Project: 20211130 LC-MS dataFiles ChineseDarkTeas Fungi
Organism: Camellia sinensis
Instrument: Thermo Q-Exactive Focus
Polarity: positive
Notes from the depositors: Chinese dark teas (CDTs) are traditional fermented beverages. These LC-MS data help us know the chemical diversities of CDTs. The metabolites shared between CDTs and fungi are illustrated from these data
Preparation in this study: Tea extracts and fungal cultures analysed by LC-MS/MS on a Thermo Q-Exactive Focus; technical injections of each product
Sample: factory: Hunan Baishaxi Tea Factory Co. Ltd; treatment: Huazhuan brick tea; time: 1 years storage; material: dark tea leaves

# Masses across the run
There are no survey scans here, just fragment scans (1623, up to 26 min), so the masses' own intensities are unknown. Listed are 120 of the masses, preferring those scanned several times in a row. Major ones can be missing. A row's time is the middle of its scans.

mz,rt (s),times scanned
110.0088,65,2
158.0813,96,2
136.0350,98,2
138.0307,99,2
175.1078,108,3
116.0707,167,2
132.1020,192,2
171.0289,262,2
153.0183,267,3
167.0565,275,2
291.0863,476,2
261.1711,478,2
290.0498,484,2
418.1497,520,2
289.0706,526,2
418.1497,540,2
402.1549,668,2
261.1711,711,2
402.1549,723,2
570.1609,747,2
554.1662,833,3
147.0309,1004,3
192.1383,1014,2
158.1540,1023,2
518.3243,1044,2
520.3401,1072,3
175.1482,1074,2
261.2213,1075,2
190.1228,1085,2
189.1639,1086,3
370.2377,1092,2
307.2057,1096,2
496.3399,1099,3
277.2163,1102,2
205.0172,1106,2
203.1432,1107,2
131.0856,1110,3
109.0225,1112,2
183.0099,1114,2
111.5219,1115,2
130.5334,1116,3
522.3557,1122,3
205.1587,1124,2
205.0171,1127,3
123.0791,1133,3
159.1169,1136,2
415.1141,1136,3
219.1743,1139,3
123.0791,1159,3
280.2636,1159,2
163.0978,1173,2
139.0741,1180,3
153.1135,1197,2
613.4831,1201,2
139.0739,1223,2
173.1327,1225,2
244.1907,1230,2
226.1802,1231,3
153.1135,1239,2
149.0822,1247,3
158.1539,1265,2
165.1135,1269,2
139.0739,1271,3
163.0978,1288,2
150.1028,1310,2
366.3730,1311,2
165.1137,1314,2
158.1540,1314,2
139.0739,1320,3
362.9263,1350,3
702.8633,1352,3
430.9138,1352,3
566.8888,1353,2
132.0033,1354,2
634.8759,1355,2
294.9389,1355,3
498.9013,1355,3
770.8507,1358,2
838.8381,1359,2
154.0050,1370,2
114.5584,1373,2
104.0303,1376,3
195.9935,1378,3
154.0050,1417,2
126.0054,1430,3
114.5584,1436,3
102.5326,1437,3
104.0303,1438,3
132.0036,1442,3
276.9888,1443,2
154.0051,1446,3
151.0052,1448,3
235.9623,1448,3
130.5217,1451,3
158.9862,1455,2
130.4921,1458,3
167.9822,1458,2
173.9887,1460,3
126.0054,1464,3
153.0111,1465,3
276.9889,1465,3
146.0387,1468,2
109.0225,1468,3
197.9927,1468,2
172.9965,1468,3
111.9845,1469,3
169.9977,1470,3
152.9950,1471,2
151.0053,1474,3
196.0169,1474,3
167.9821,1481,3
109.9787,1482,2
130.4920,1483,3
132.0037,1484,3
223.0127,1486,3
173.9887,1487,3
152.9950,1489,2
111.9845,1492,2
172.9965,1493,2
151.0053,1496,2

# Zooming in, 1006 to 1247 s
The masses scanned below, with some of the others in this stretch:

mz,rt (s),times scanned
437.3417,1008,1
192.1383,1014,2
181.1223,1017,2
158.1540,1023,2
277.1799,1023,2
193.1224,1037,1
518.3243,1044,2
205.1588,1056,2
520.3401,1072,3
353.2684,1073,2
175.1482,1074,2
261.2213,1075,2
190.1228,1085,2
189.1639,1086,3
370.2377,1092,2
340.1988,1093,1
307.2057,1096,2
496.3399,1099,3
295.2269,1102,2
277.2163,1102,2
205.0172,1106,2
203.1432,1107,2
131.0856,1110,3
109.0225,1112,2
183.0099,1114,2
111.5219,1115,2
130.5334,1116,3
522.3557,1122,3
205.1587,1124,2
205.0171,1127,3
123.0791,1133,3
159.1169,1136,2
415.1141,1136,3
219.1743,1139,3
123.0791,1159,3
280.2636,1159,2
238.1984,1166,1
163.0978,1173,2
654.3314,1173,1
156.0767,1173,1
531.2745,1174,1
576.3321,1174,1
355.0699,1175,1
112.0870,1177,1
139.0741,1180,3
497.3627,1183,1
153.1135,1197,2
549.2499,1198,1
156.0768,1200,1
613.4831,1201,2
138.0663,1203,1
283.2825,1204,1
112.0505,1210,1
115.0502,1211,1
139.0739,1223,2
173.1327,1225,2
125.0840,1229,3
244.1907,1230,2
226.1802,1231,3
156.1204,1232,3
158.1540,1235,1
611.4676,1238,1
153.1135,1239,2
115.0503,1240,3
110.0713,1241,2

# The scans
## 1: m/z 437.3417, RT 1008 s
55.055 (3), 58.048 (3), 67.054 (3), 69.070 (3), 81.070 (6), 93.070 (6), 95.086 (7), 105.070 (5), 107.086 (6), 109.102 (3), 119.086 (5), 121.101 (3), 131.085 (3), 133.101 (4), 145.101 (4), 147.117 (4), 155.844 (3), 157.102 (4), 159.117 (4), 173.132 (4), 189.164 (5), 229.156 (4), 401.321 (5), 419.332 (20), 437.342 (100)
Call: The ion is C30H45O2+.

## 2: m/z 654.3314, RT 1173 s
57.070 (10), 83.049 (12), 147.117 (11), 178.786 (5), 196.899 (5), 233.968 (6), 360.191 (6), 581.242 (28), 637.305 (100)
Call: Neutral losses: NH3 to 637.305. Ion formula probably C33H54NO8P2+.
Candidates for C33H50O8P2 [M+NH4]+, with the chance of each:
  CC(C)(C)c1ccc(OP2(=O)OCC3(CO2)COP(=O)(Oc2ccc(C(C)(C)C)cc2C(C)(C)C)OC3)c(C(C)(C)C)c1 51%
  something else 49%

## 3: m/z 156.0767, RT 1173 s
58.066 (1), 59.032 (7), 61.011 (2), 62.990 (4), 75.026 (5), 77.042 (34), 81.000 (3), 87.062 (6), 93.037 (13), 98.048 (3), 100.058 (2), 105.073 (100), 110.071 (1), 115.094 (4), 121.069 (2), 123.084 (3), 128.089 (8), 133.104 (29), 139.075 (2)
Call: Ion formula probably C6H10N3O2+. This scan alone may not settle the call. Much of the strong signal is not assigned to this ion.

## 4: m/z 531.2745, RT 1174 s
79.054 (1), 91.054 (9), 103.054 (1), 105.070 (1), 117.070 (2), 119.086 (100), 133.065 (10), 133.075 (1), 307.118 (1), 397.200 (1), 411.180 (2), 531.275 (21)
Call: Ion formula probably C33H39O6+. This ion alone may not settle the call.

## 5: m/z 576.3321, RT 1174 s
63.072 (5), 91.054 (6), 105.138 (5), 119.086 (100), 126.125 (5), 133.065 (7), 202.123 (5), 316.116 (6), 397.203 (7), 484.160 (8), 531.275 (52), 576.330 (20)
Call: Neutral losses: C2H7N to 531.275. Ion formula probably C35H46NO6+. This scan alone may not settle the call.

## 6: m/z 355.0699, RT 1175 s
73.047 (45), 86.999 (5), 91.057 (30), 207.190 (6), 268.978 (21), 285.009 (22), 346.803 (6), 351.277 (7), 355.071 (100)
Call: Likely siloxane background ion.

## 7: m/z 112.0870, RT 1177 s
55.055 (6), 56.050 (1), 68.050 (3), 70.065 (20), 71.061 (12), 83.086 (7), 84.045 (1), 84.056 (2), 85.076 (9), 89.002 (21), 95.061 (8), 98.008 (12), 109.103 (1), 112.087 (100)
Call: Neutral losses: NH3 to 95.061, HCN to 85.076, C2H4 to 84.056. The ion is C5H10N3+.

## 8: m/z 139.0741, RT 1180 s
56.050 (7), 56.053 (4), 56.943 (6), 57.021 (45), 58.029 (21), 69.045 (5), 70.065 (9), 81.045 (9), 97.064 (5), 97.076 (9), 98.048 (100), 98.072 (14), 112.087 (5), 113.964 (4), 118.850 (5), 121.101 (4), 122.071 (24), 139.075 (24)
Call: By mass alone: 122.071 C6H8N3+, 98.072 C4H8N3+, 97.076 C5H9N2+, 81.045 C4H5N2+, 70.065 C4H8N+.

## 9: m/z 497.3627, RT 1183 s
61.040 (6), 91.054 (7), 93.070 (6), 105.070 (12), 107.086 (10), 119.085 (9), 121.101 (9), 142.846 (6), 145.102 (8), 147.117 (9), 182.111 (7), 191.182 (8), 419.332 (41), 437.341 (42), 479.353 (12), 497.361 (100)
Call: Neutral losses: H2O to 479.353. The ion is C32H49O4+.

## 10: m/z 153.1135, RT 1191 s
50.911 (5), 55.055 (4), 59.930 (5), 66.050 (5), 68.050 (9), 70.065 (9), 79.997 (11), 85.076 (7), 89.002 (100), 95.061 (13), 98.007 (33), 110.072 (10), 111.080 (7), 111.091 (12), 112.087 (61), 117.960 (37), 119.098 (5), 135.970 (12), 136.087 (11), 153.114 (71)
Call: Neutral losses: NH3 to 136.087. The ion is C7H13N4+. This scan alone may not settle the call. Much of the strong signal is not assigned to this ion.

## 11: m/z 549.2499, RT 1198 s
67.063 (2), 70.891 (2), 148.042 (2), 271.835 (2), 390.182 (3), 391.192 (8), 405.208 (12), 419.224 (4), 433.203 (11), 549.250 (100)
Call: Ion formula probably C33H33N4O4+.

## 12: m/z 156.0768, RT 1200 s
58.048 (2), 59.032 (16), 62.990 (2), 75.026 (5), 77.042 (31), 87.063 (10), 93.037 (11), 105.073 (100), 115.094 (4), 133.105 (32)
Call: Ion formula probably C6H10N3O2+. Much of the strong signal is not assigned to this ion.

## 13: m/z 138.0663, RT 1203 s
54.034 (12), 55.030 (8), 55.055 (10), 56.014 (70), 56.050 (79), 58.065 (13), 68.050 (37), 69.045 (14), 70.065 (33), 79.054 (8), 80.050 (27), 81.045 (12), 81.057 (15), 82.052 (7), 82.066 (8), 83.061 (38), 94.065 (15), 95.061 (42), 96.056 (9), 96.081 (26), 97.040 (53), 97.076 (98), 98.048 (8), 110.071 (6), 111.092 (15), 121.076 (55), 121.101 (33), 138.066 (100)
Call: Neutral losses: HNCO to 95.061. Ion formula probably C6H8N3O+.

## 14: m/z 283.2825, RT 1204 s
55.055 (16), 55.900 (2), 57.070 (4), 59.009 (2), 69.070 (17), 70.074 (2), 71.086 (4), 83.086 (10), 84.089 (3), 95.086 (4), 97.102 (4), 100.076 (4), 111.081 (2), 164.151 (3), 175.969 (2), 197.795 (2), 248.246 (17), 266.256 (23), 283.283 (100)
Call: Neutral losses: NH3 to 266.256, H2O + NH3 to 248.246. By mass alone: 83.086 C6H11+, 71.086 C5H11+, 69.070 C5H9+, 57.070 C4H9+, 55.055 C4H7+.

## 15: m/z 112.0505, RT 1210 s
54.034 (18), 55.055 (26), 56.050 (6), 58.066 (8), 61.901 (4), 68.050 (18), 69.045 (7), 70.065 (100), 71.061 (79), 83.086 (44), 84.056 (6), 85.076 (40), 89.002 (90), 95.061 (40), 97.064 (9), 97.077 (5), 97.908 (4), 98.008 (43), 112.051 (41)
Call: Ion formula probably C4H6N3O+.

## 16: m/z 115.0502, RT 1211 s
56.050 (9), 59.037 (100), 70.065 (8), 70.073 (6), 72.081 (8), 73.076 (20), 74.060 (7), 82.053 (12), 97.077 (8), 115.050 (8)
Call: Ion formula probably C4H7N2O2+.

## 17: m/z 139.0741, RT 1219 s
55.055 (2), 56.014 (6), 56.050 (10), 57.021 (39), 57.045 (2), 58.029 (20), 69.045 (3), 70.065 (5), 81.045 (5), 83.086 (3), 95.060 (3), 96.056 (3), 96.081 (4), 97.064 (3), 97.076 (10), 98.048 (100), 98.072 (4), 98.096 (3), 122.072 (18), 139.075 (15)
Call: By mass alone: 122.072 C6H8N3+, 97.076 C5H9N2+.

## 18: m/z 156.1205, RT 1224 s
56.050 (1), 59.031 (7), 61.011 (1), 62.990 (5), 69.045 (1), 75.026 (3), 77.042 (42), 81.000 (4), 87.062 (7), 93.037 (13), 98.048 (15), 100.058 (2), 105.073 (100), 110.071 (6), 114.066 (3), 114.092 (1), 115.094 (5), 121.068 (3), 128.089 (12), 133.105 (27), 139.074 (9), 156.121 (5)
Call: Neutral losses: C2H4 to 128.089.

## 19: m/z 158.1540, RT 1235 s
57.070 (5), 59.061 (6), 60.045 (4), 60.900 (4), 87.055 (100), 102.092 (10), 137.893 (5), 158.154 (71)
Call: Neutral losses: C4H8 to 102.092. C9H20NO+; most likely C9H19NO as [M+H]+. No structure assigned.

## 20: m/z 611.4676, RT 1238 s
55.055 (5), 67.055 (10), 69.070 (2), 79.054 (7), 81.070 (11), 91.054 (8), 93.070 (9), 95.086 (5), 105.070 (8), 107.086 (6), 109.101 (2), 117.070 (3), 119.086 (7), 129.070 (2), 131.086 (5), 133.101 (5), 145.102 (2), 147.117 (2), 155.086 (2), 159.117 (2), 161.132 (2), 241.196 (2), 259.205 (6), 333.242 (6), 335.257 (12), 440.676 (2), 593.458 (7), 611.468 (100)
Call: Neutral losses: H2O to 593.458. The ion is C39H63O5+.

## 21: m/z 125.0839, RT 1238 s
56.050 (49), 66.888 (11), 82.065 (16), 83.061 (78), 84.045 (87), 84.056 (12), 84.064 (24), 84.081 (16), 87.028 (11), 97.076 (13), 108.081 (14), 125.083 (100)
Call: By mass alone: 84.081 C5H10N+, 84.045 C4H6NO+, 83.061 C4H7N2+, 82.065 C5H8N+, 56.050 C3H6N+.

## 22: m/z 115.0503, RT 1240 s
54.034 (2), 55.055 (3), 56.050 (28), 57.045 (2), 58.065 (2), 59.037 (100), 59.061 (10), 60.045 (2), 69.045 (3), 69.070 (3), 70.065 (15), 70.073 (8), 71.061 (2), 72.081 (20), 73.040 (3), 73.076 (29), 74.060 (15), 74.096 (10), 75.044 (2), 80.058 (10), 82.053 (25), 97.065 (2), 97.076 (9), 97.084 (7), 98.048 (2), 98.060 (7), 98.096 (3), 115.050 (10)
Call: Ion formula probably C4H7N2O2+.

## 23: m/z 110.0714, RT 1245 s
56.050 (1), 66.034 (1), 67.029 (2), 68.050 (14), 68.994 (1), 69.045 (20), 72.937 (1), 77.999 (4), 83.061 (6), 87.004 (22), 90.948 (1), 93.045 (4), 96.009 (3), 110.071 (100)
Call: Neutral losses: NH3 to 93.045, HCN to 83.061. The ion is C5H8N3+.

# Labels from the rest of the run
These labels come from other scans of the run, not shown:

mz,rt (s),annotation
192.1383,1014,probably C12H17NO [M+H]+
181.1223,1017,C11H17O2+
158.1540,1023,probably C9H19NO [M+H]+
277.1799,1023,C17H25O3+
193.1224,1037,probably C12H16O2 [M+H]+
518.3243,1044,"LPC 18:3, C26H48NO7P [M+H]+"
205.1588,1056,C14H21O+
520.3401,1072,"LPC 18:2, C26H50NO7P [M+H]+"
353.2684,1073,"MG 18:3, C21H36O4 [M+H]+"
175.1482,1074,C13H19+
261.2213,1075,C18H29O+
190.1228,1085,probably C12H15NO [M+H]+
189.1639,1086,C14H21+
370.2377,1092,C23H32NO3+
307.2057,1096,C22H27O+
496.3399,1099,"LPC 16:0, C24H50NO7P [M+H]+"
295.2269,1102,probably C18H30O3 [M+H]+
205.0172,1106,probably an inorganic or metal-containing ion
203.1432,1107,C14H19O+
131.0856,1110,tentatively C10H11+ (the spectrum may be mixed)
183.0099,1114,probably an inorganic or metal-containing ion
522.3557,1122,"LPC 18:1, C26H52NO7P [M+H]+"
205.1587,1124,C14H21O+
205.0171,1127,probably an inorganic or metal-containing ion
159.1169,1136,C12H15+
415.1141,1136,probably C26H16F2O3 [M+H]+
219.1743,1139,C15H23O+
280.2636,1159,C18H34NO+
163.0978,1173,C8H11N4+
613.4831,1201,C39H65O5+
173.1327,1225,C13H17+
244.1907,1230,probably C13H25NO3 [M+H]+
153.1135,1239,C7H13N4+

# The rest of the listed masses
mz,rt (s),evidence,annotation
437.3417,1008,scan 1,C30H45O2+
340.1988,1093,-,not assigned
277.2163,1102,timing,probably [M+H-H2O]+ of the molecule that gives 295.2269 (C18H30O3)
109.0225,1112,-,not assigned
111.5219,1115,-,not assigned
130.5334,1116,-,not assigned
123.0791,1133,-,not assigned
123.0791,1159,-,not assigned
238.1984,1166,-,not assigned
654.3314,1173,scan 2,tentatively C33H54NO8P2+
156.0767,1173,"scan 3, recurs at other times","tentatively C6H10N3O2+ (the spectrum may be mixed) (perhaps background, or a peak's tail)"
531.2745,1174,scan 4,tentatively C33H39O6+
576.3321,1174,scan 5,tentatively C35H46NO6+
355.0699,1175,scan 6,probably a siloxane background ion
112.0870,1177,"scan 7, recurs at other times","C5H10N3+ (perhaps background, or a peak's tail)"
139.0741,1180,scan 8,not assigned
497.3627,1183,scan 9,C32H49O4+
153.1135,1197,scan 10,probably C7H13N4+ (the spectrum may be mixed)
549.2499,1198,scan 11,tentatively C33H33N4O4+
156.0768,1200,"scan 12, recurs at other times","tentatively C6H10N3O2+ (the spectrum may be mixed) (perhaps background, or a peak's tail)"
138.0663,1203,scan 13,tentatively C6H8N3O+
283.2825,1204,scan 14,not assigned
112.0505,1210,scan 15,tentatively C4H6N3O+
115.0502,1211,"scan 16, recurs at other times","tentatively C4H7N2O2+ (perhaps background, or a peak's tail)"
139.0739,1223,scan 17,not assigned
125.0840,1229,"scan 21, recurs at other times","not assigned (perhaps background, or a peak's tail)"
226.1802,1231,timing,probably [M+H-H2O]+ of the molecule that gives 244.1907 (C13H25NO3)
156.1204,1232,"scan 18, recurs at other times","not assigned (perhaps background, or a peak's tail)"
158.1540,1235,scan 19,probably C9H19NO [M+H]+
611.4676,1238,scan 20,C39H63O5+
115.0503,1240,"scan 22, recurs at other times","tentatively C4H7N2O2+ (perhaps background, or a peak's tail)"
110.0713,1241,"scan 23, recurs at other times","C5H8N3+ (perhaps background, or a peak's tail)"

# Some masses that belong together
- At 1102 s, 2 masses probably come from one molecule, C18H30O3: 295.2269 [M+H]+ and 277.2163 [M+H-H2O]+.
- At 1230 s, 2 masses probably come from one molecule, C13H25NO3: 244.1907 [M+H]+ and 226.1802 [M+H-H2O]+.